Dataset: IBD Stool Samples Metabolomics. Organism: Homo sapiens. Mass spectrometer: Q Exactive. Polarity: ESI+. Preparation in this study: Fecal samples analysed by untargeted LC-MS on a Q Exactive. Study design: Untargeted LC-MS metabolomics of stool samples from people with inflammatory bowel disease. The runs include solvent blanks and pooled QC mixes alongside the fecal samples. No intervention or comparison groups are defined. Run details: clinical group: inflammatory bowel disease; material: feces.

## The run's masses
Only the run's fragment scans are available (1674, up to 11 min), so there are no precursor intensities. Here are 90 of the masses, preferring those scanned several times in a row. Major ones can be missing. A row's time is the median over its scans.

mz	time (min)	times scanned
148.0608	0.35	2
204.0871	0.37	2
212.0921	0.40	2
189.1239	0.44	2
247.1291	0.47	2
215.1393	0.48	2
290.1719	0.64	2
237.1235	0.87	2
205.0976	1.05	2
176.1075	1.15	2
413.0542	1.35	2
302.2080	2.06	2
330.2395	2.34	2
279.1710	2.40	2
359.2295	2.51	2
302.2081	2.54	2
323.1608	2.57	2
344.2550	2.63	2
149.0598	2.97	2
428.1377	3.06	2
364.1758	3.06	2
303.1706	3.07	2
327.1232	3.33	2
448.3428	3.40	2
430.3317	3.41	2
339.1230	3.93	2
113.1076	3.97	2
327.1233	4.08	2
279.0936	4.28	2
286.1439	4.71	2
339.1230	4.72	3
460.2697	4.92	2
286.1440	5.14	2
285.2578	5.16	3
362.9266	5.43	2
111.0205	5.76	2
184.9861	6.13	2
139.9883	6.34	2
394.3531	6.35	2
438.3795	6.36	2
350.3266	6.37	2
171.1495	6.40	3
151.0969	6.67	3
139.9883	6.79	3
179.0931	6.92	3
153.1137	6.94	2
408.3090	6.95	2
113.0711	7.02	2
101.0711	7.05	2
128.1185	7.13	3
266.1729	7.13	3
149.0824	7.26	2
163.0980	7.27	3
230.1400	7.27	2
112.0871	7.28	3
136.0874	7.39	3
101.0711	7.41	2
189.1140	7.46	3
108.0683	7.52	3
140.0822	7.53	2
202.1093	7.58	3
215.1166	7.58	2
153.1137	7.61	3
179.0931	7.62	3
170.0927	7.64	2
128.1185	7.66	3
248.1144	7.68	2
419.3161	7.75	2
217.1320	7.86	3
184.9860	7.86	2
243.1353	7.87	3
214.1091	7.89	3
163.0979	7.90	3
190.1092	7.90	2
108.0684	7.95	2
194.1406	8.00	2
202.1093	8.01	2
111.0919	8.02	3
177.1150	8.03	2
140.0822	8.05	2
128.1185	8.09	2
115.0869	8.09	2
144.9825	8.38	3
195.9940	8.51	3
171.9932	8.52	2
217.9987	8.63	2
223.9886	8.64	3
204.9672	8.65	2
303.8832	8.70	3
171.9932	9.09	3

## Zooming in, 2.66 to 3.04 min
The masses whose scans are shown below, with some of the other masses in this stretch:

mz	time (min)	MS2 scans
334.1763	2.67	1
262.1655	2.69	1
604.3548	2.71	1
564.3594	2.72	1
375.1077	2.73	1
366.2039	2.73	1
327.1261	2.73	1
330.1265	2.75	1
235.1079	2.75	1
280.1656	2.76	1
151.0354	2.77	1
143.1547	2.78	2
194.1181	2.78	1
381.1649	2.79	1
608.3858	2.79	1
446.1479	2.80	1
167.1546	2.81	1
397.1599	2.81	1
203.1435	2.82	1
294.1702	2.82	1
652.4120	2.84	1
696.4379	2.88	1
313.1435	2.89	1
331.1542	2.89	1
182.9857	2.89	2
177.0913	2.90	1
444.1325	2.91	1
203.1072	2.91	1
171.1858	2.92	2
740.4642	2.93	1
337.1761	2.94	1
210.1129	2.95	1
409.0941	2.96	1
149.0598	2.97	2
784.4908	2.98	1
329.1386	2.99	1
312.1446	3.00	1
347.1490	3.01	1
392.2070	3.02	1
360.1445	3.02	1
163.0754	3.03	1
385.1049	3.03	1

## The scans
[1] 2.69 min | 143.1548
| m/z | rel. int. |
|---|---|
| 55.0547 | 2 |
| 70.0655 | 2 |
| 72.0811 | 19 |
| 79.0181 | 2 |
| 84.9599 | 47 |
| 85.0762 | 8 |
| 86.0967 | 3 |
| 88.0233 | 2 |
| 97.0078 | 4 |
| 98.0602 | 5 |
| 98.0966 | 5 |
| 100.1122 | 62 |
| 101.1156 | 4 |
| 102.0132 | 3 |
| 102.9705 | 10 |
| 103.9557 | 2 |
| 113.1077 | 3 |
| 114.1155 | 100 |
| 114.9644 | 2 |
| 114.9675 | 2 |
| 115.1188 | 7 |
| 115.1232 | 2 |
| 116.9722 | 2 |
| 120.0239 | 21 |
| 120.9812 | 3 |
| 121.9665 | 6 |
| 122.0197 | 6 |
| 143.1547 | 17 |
Ion C8H19N2+, likely [M+H]+ of C8H18N2; structure open. (p = 0.74).
Annotated peaks:
72.0811 = C4H10N+ (loss of C4H9N)
85.0762 = C4H9N2+ (loss of C4H10)
98.0966 = C6H12N+ (loss of C2H7N)
100.1122 = C6H14N+ (loss of C2H5N)
143.1547 = C8H19N2+ (precursor)

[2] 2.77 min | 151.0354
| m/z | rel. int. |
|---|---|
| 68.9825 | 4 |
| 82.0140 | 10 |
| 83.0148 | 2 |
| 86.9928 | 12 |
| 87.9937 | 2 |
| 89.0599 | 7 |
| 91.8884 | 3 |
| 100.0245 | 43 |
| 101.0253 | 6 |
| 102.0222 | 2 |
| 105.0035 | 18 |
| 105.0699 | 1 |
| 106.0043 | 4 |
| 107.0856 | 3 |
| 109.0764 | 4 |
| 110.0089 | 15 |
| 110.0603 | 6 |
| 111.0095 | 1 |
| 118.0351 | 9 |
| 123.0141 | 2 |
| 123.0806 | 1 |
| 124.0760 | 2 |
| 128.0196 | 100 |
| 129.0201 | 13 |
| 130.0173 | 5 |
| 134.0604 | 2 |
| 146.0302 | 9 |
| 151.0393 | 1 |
Reads as magnesium adduct ion (MgC5H7N2O2+). (p = 0.79)

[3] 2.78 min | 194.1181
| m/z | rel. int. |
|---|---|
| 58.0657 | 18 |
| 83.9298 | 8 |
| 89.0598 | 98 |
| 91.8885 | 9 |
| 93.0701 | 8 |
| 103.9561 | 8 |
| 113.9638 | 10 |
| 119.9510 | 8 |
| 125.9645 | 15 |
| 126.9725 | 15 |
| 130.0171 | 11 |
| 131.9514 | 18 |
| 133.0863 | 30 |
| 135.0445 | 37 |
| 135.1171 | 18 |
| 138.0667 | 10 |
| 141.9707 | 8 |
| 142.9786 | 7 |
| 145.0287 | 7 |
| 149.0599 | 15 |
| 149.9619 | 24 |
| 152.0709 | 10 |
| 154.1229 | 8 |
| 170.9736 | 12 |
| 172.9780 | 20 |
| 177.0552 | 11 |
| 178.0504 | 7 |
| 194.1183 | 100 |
Best ion formula, uncertain: C11H16NO2+. A better scan would help confirm this. (p = 0.89).
Annotated peaks:
58.0657 = C3H8N+
93.0701 = C7H9+
135.0445 = C8H7O2+ (loss of C3H9N)
135.1171 = C10H15+ (loss of CHNO2)
149.0599 = C9H9O2+ (loss of C2H7N)
152.0709 = C8H10NO2+ (loss of C3H6)
194.1183 = C11H16NO2+ (precursor)

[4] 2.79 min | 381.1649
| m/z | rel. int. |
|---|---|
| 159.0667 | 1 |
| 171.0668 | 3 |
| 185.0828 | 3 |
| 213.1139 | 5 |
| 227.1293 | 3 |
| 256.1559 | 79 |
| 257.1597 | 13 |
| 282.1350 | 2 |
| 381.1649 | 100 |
Level 2: Upadacitinib | C17H19F3N6O | [M+H]+ | CCC1CN(C(=O)NCC(F)(F)F)CC1c1cnc2cnc3[nH]ccc3n12 Stereochemistry is not determined.
Annotated peaks:
159.0667 = C8H7N4+ (*c1cnc2cnc3[nH]ccc3n12)
171.0668 = C9H7N4+
213.1139 = C12H13N4+
227.1293 = C13H15N4+
256.1559 = C14H18N5+ (*N1CC(CC)C(c2cnc3cnc4[nH]ccc4n23)C1)
282.1350 = C15H16N5O+ (*C(=O)N1CC(CC)C(c2cnc3cnc4[nH]ccc4n23)C1)
381.1649 = C17H20F3N6O+ (precursor)

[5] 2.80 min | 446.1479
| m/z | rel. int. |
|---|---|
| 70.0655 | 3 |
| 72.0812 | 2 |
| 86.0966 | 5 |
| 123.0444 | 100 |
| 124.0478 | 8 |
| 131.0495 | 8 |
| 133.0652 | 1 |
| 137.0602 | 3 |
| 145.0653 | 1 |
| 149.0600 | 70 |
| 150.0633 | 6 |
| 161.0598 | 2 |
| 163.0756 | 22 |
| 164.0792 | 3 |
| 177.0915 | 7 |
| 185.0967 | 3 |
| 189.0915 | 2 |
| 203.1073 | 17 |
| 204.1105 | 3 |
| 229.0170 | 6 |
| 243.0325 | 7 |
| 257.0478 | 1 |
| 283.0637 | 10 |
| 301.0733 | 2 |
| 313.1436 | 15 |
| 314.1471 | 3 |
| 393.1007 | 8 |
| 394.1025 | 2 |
Formula only (level 4): C21H24N3O6P, [M+H]+.
Annotated peaks:
86.0966 = C5H12N+
123.0444 = C7H7O2+
131.0495 = C9H7O+
149.0600 = C9H9O2+
163.0756 = C10H11O2+
177.0915 = C11H13O2+
203.1073 = C13H15O2+
393.1007 = C21H18N2O4P+ (loss of 2 H2O + NH3)

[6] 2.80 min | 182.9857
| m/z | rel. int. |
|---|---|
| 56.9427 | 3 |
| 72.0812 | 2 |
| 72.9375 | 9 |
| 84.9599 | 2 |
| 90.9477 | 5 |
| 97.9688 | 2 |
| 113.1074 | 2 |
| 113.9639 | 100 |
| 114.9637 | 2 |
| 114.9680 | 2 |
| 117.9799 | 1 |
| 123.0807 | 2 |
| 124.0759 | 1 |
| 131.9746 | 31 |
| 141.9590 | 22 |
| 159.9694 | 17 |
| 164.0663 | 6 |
Reads as inorganic or metal-containing ion. (p = 0.80)

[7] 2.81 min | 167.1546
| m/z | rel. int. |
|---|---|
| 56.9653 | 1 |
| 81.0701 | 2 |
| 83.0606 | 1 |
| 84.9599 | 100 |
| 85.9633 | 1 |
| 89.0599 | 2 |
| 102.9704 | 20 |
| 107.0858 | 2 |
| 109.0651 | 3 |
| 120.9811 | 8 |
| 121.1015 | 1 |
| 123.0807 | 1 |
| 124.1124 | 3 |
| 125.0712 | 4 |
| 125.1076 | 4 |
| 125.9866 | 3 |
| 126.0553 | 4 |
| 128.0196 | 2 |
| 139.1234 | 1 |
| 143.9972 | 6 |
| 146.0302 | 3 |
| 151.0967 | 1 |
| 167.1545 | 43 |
Best ion formula, uncertain: C10H19N2+. The call may need more than this one scan. Some main peaks are unassigned, so the spectrum may be mixed.

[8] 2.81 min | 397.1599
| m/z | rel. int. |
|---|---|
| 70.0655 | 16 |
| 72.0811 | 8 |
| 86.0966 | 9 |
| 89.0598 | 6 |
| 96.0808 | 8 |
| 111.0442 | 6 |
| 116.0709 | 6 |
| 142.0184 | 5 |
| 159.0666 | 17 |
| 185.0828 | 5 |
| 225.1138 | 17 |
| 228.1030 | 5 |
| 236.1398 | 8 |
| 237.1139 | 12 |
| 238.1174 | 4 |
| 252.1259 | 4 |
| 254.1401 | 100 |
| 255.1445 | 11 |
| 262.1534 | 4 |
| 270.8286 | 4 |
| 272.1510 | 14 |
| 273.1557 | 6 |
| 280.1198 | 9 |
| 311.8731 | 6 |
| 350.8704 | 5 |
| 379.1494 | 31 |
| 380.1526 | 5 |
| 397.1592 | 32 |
Ion C17H20F3N6O2+, likely [M+H]+ of C17H19F3N6O2; structure open. (p = 0.74).
Candidates for C17H19F3N6O2 [M+H]+, with the chance of each:
CCC1CN(C(=O)NCC(F)(F)F)CC1(O)c1cnc2cnc3[nH]ccc3n12 (in silico), p=11%
O=C(NCC(F)(F)F)N1CC(CCO)C(c2cnc3cnc4[nH]ccc4n23)C1 (in silico), p=5%
not listed, p=84%
Annotated peaks:
70.0655 = C4H8N+
72.0811 = C4H10N+
86.0966 = C5H12N+
96.0808 = C6H10N+
111.0442 = C6H7O2+
116.0709 = C5H10NO2+
159.0666 = C8H7N4+
225.1138 = C13H13N4+
228.1030 = C14H14NO2+
236.1398 = C12H18N3O2+
237.1139 = C14H13N4+
254.1401 = C14H16N5+
272.1510 = C14H18N5O+
280.1198 = C15H14N5O+
379.1494 = C17H18F3N6O+ (loss of H2O)
397.1592 = C17H20F3N6O2+ (precursor)

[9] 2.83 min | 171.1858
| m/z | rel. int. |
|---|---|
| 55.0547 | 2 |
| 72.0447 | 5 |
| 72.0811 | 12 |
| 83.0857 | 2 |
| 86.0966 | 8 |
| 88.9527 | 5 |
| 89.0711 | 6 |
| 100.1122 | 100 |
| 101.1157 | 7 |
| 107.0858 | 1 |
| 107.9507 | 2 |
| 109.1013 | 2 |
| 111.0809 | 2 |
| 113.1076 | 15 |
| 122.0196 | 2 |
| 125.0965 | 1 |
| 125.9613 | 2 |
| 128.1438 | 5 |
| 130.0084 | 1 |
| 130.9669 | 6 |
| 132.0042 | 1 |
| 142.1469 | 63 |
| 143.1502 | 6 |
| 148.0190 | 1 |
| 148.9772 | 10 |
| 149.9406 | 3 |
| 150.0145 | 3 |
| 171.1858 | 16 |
Ion C10H23N2+, likely [M+H]+ of C10H22N2; structure open. (p = 0.89).
Candidates for C10H22N2 [M+H]+, with the chance of each:
N,N,N',N'-tetraethylethene-1,2-diamine, CCN(C=CN(CC)CC)CC, p=17%
not listed, p=83%
Annotated peaks:
72.0811 = C4H10N+ (loss of C6H13N)
86.0966 = C5H12N+ (loss of C5H11N)
100.1122 = C6H14N+ (loss of C4H9N)
113.1076 = C6H13N2+ (loss of C4H10)
128.1438 = C8H18N+ (loss of C2H5N)
171.1858 = C10H23N2+ (precursor)

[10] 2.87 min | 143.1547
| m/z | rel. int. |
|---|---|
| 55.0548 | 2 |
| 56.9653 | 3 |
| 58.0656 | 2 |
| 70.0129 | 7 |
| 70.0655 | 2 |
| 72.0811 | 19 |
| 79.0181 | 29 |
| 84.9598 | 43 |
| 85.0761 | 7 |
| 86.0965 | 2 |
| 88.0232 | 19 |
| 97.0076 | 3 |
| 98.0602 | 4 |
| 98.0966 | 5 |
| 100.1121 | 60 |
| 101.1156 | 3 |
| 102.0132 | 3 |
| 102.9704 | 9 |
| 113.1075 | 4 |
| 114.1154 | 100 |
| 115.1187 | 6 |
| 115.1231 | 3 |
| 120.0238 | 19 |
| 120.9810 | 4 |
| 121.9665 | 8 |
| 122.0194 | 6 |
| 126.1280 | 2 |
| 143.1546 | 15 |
Ion C8H19N2+, likely [M+H]+ of C8H18N2; structure open. (p = 0.74).
Annotated peaks:
72.0811 = C4H10N+ (loss of C4H9N)
85.0761 = C4H9N2+ (loss of C4H10)
98.0966 = C6H12N+ (loss of C2H7N)
100.1121 = C6H14N+ (loss of C2H5N)
143.1546 = C8H19N2+ (precursor)

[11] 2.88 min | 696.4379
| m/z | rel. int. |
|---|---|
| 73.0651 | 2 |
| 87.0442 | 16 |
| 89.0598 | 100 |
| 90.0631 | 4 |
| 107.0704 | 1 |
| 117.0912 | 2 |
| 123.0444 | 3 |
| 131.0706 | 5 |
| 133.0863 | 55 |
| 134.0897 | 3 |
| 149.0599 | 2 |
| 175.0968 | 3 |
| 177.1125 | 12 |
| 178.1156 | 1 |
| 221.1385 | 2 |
[M+NH4]+ of C30H62O16, probably HO-PEG15-OH, OCCOCCOCCOCCOCCOCCOCCOCCOCCOCCOCCOCCOCCOCCOCCO. (p = 0.89). Likely class: Organooxygen compounds.
Candidates for C30H62O16 [M+NH4]+, with the chance of each:
HO-PEG15-OH, OCCOCCOCCOCCOCCOCCOCCOCCOCCOCCOCCOCCOCCOCCOCCO, p=89%
not listed, p=11%
Annotated peaks:
87.0442 = C4H7O2+
89.0598 = C4H9O2+ (*CCOCCO)
131.0706 = C6H11O3+
133.0863 = C6H13O3+ (*CCOCCOCCO)
177.1125 = C8H17O4+ (*CCOCCOCCOCCO)

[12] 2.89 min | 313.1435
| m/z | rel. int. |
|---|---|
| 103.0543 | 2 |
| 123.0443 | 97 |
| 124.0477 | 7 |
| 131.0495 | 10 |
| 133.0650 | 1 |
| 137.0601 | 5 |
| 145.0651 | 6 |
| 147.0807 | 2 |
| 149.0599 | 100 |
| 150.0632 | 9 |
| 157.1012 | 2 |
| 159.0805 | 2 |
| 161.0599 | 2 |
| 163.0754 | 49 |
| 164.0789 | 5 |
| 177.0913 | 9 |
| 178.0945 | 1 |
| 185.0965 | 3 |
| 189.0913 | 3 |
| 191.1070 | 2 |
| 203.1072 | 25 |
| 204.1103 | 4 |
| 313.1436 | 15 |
The ion is C19H21O4+. (p = 1.00).
Annotated peaks:
123.0443 = C7H7O2+
131.0495 = C9H7O+
137.0601 = C8H9O2+
145.0651 = C10H9O+
149.0599 = C9H9O2+
163.0754 = C10H11O2+
177.0913 = C11H13O2+
203.1072 = C13H15O2+
313.1436 = C19H21O4+ (precursor)

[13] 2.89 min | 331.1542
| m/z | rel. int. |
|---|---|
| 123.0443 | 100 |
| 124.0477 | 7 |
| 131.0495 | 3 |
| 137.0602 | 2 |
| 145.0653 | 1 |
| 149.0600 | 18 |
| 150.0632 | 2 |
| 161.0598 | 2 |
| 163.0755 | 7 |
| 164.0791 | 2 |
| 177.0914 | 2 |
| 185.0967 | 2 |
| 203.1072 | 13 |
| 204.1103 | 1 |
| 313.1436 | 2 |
Ion C19H23O5+, likely [M+H]+ of C19H22O5; structure open. (p = 0.83).
Annotated peaks:
123.0443 = C7H7O2+
149.0600 = C9H9O2+
163.0755 = C10H11O2+
203.1072 = C13H15O2+

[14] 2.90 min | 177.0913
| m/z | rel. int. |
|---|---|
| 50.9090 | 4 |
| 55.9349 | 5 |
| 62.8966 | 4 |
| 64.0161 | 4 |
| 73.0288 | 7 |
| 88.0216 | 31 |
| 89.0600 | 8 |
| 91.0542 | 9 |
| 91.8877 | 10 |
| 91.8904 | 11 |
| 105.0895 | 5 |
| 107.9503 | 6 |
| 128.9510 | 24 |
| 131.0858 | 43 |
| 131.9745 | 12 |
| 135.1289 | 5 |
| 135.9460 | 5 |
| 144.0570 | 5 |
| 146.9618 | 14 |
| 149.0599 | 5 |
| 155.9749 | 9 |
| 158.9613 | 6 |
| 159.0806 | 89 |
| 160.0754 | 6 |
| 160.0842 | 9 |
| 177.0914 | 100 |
Ion C11H13O2+, likely [M+H]+ of C11H12O2; structure open. (p = 0.85).
Annotated peaks:
73.0288 = C3H5O2+
91.0542 = C7H7+ (loss of C4H6O2)
131.0858 = C10H11+ (loss of CH2O2)
149.0599 = C9H9O2+ (loss of C2H4)
159.0806 = C11H11O+ (loss of H2O)
177.0914 = C11H13O2+ (precursor)

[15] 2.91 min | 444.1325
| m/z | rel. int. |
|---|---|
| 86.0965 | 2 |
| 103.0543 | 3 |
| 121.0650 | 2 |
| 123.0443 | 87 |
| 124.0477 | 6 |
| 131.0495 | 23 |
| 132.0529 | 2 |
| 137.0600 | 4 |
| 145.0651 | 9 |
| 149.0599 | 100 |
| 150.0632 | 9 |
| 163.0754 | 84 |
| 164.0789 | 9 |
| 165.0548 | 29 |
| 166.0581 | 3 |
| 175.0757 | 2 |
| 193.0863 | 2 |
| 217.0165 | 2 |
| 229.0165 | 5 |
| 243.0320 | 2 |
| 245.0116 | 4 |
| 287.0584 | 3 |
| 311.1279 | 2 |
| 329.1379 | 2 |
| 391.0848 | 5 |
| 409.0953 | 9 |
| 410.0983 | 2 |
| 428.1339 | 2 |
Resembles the [M+NH4]+ spectrum of 1,7-bis(3,4-dihydroxyphenyl)-6-hydroxyheptan-3-one (O=C(CCc1ccc(O)c(O)c1)CCC(O)Cc1ccc(O)c(O)c1, m/z 364.1755); the precursor differs by +O3S. 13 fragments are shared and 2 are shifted. Likely C19H22O9S, observed as [M+NH4]+. Treat the relationship as a lead only.
Annotated peaks:
103.0543 = C8H7+
121.0650 = C8H9O+
123.0443 = C7H7O2+
131.0495 = C9H7O+
137.0600 = C8H9O2+
145.0651 = C10H9O+
149.0599 = C9H9O2+
163.0754 = C10H11O2+
165.0548 = C9H9O3+
175.0757 = C11H11O2+
193.0863 = C11H13O3+
217.0165 = C8H9O5S+
229.0165 = C9H9O5S+
245.0116 = C9H9O6S+
287.0584 = C12H15O6S+
391.0848 = C19H19O7S+ (loss of 2 H2O + NH3)
409.0953 = C19H21O8S+ (loss of H2O + NH3)

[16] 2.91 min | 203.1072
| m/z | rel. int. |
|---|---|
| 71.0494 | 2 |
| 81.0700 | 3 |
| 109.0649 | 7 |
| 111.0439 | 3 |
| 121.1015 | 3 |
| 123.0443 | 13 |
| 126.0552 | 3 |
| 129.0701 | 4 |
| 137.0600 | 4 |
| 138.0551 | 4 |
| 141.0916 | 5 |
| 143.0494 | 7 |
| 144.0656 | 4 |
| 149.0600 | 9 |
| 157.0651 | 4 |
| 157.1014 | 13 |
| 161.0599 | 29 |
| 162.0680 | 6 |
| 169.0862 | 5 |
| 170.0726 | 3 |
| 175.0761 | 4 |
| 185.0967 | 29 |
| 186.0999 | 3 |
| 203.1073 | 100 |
The ion is C13H15O2+. (p = 0.99).
Annotated peaks:
71.0494 = C4H7O+
81.0700 = C6H9+
109.0649 = C7H9O+ (loss of C6H6O)
111.0439 = C6H7O2+ (loss of C7H8)
121.1015 = C9H13+ (loss of C4H2O2)
123.0443 = C7H7O2+ (loss of C6H8)
129.0701 = C10H9+ (loss of C3H6O2)
137.0600 = C8H9O2+ (loss of C5H6)
143.0494 = C10H7O+ (loss of C3H8O)
149.0600 = C9H9O2+ (loss of C4H6)
157.0651 = C11H9O+ (loss of C2H6O)
157.1014 = C12H13+ (loss of CH2O2)
161.0599 = C10H9O2+ (loss of C3H6)
162.0680 = C10H10O2+•
175.0761 = C11H11O2+ (loss of C2H4)
185.0967 = C13H13O+ (loss of H2O)
203.1073 = C13H15O2+ (precursor)

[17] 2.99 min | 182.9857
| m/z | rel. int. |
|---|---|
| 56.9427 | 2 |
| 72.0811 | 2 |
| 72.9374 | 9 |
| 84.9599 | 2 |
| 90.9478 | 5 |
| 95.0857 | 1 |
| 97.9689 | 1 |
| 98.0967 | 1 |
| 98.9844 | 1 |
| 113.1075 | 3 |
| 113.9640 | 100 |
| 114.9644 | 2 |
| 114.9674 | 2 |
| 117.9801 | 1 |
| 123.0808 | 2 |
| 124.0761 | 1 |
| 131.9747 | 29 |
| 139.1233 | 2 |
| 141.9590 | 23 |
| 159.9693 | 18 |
Reads as inorganic or metal-containing ion. (p = 0.80)

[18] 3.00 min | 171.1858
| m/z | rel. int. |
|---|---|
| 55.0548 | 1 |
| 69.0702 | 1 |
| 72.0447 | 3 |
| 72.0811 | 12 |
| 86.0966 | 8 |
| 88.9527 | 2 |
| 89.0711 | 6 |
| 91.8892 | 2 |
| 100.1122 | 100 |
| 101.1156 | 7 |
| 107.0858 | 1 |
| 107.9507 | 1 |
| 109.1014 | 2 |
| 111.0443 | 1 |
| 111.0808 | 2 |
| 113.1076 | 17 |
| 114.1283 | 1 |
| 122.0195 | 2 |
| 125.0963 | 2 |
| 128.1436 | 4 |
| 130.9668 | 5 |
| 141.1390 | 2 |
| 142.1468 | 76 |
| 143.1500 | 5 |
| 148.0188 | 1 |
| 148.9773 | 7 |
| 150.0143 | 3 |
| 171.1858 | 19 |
Ion C10H23N2+, likely [M+H]+ of C10H22N2; structure open. (p = 0.89).
Candidates for C10H22N2 [M+H]+, with the chance of each:
N,N,N',N'-tetraethylethene-1,2-diamine, CCN(C=CN(CC)CC)CC, p=17%
not listed, p=83%
Annotated peaks:
72.0811 = C4H10N+ (loss of C6H13N)
86.0966 = C5H12N+ (loss of C5H11N)
100.1122 = C6H14N+ (loss of C4H9N)
113.1076 = C6H13N2+ (loss of C4H10)
171.1858 = C10H23N2+ (precursor)

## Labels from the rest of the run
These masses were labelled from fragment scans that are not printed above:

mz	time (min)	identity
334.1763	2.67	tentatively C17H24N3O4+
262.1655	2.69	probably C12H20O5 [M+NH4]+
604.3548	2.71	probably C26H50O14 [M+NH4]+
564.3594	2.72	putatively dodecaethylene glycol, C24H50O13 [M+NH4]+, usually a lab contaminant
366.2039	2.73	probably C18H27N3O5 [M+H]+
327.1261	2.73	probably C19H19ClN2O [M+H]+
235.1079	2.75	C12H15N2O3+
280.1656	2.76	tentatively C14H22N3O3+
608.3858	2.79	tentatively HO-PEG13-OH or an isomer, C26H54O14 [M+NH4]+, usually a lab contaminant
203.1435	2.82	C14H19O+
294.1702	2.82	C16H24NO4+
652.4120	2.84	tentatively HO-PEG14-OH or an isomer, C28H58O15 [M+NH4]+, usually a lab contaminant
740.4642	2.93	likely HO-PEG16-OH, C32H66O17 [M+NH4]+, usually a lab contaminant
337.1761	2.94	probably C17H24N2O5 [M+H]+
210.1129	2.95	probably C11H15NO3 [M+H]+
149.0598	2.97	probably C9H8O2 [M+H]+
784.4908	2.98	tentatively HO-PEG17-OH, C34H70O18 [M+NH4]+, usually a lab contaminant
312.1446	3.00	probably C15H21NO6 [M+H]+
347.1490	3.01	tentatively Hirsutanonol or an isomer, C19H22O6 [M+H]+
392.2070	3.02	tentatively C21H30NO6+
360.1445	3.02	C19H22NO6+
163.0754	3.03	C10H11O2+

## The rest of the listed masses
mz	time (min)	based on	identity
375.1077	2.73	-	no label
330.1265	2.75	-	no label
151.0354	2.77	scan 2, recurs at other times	probably a magnesium adduct ion (perhaps background, or a peak's tail)
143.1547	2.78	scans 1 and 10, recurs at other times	probably C8H18N2 [M+H]+ (perhaps background, or a peak's tail)
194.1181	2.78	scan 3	tentatively C11H16NO2+
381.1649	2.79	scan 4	putatively Upadacitinib, C17H19F3N6O [M+H]+
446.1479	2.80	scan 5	probably C21H24N3O6P [M+H]+
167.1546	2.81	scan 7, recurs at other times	tentatively C10H19N2+ (the spectrum may be mixed) (perhaps background, or a peak's tail)
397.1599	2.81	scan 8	probably C17H19F3N6O2 [M+H]+
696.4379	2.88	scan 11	likely HO-PEG15-OH, C30H62O16 [M+NH4]+, usually a lab contaminant
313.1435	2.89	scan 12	C19H21O4+
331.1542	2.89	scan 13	probably C19H22O5 [M+H]+
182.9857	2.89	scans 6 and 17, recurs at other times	probably an inorganic or metal-containing ion (perhaps background, or a peak's tail)
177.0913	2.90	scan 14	probably C11H12O2 [M+H]+
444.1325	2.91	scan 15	probably C19H22O9S [M+NH4]+
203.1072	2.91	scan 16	C13H15O2+
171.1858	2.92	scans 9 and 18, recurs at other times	probably C10H22N2 [M+H]+ (perhaps background, or a peak's tail)
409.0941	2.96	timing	probably [M+H-H2O]+ of the molecule that gives 444.1325 (C19H22O9S)
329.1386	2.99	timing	probably [M+H-H2O]+ of the molecule that gives 347.1490 (tentatively Hirsutanonol or an isomer)
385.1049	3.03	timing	probably [M+K]+ of the molecule that gives 347.1490 (tentatively Hirsutanonol or an isomer)

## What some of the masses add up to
- At 2.91 min, 2 masses probably come from one molecule, C19H22O9S: 444.1325 [M+NH4]+ and 409.0941 [M+H-H2O]+.
- At 3.01 min, 3 masses probably come from one molecule, tentatively Hirsutanonol or an isomer (C19H22O6): 347.1490 [M+H]+, 385.1049 [M+K]+ and 329.1386 [M+H-H2O]+.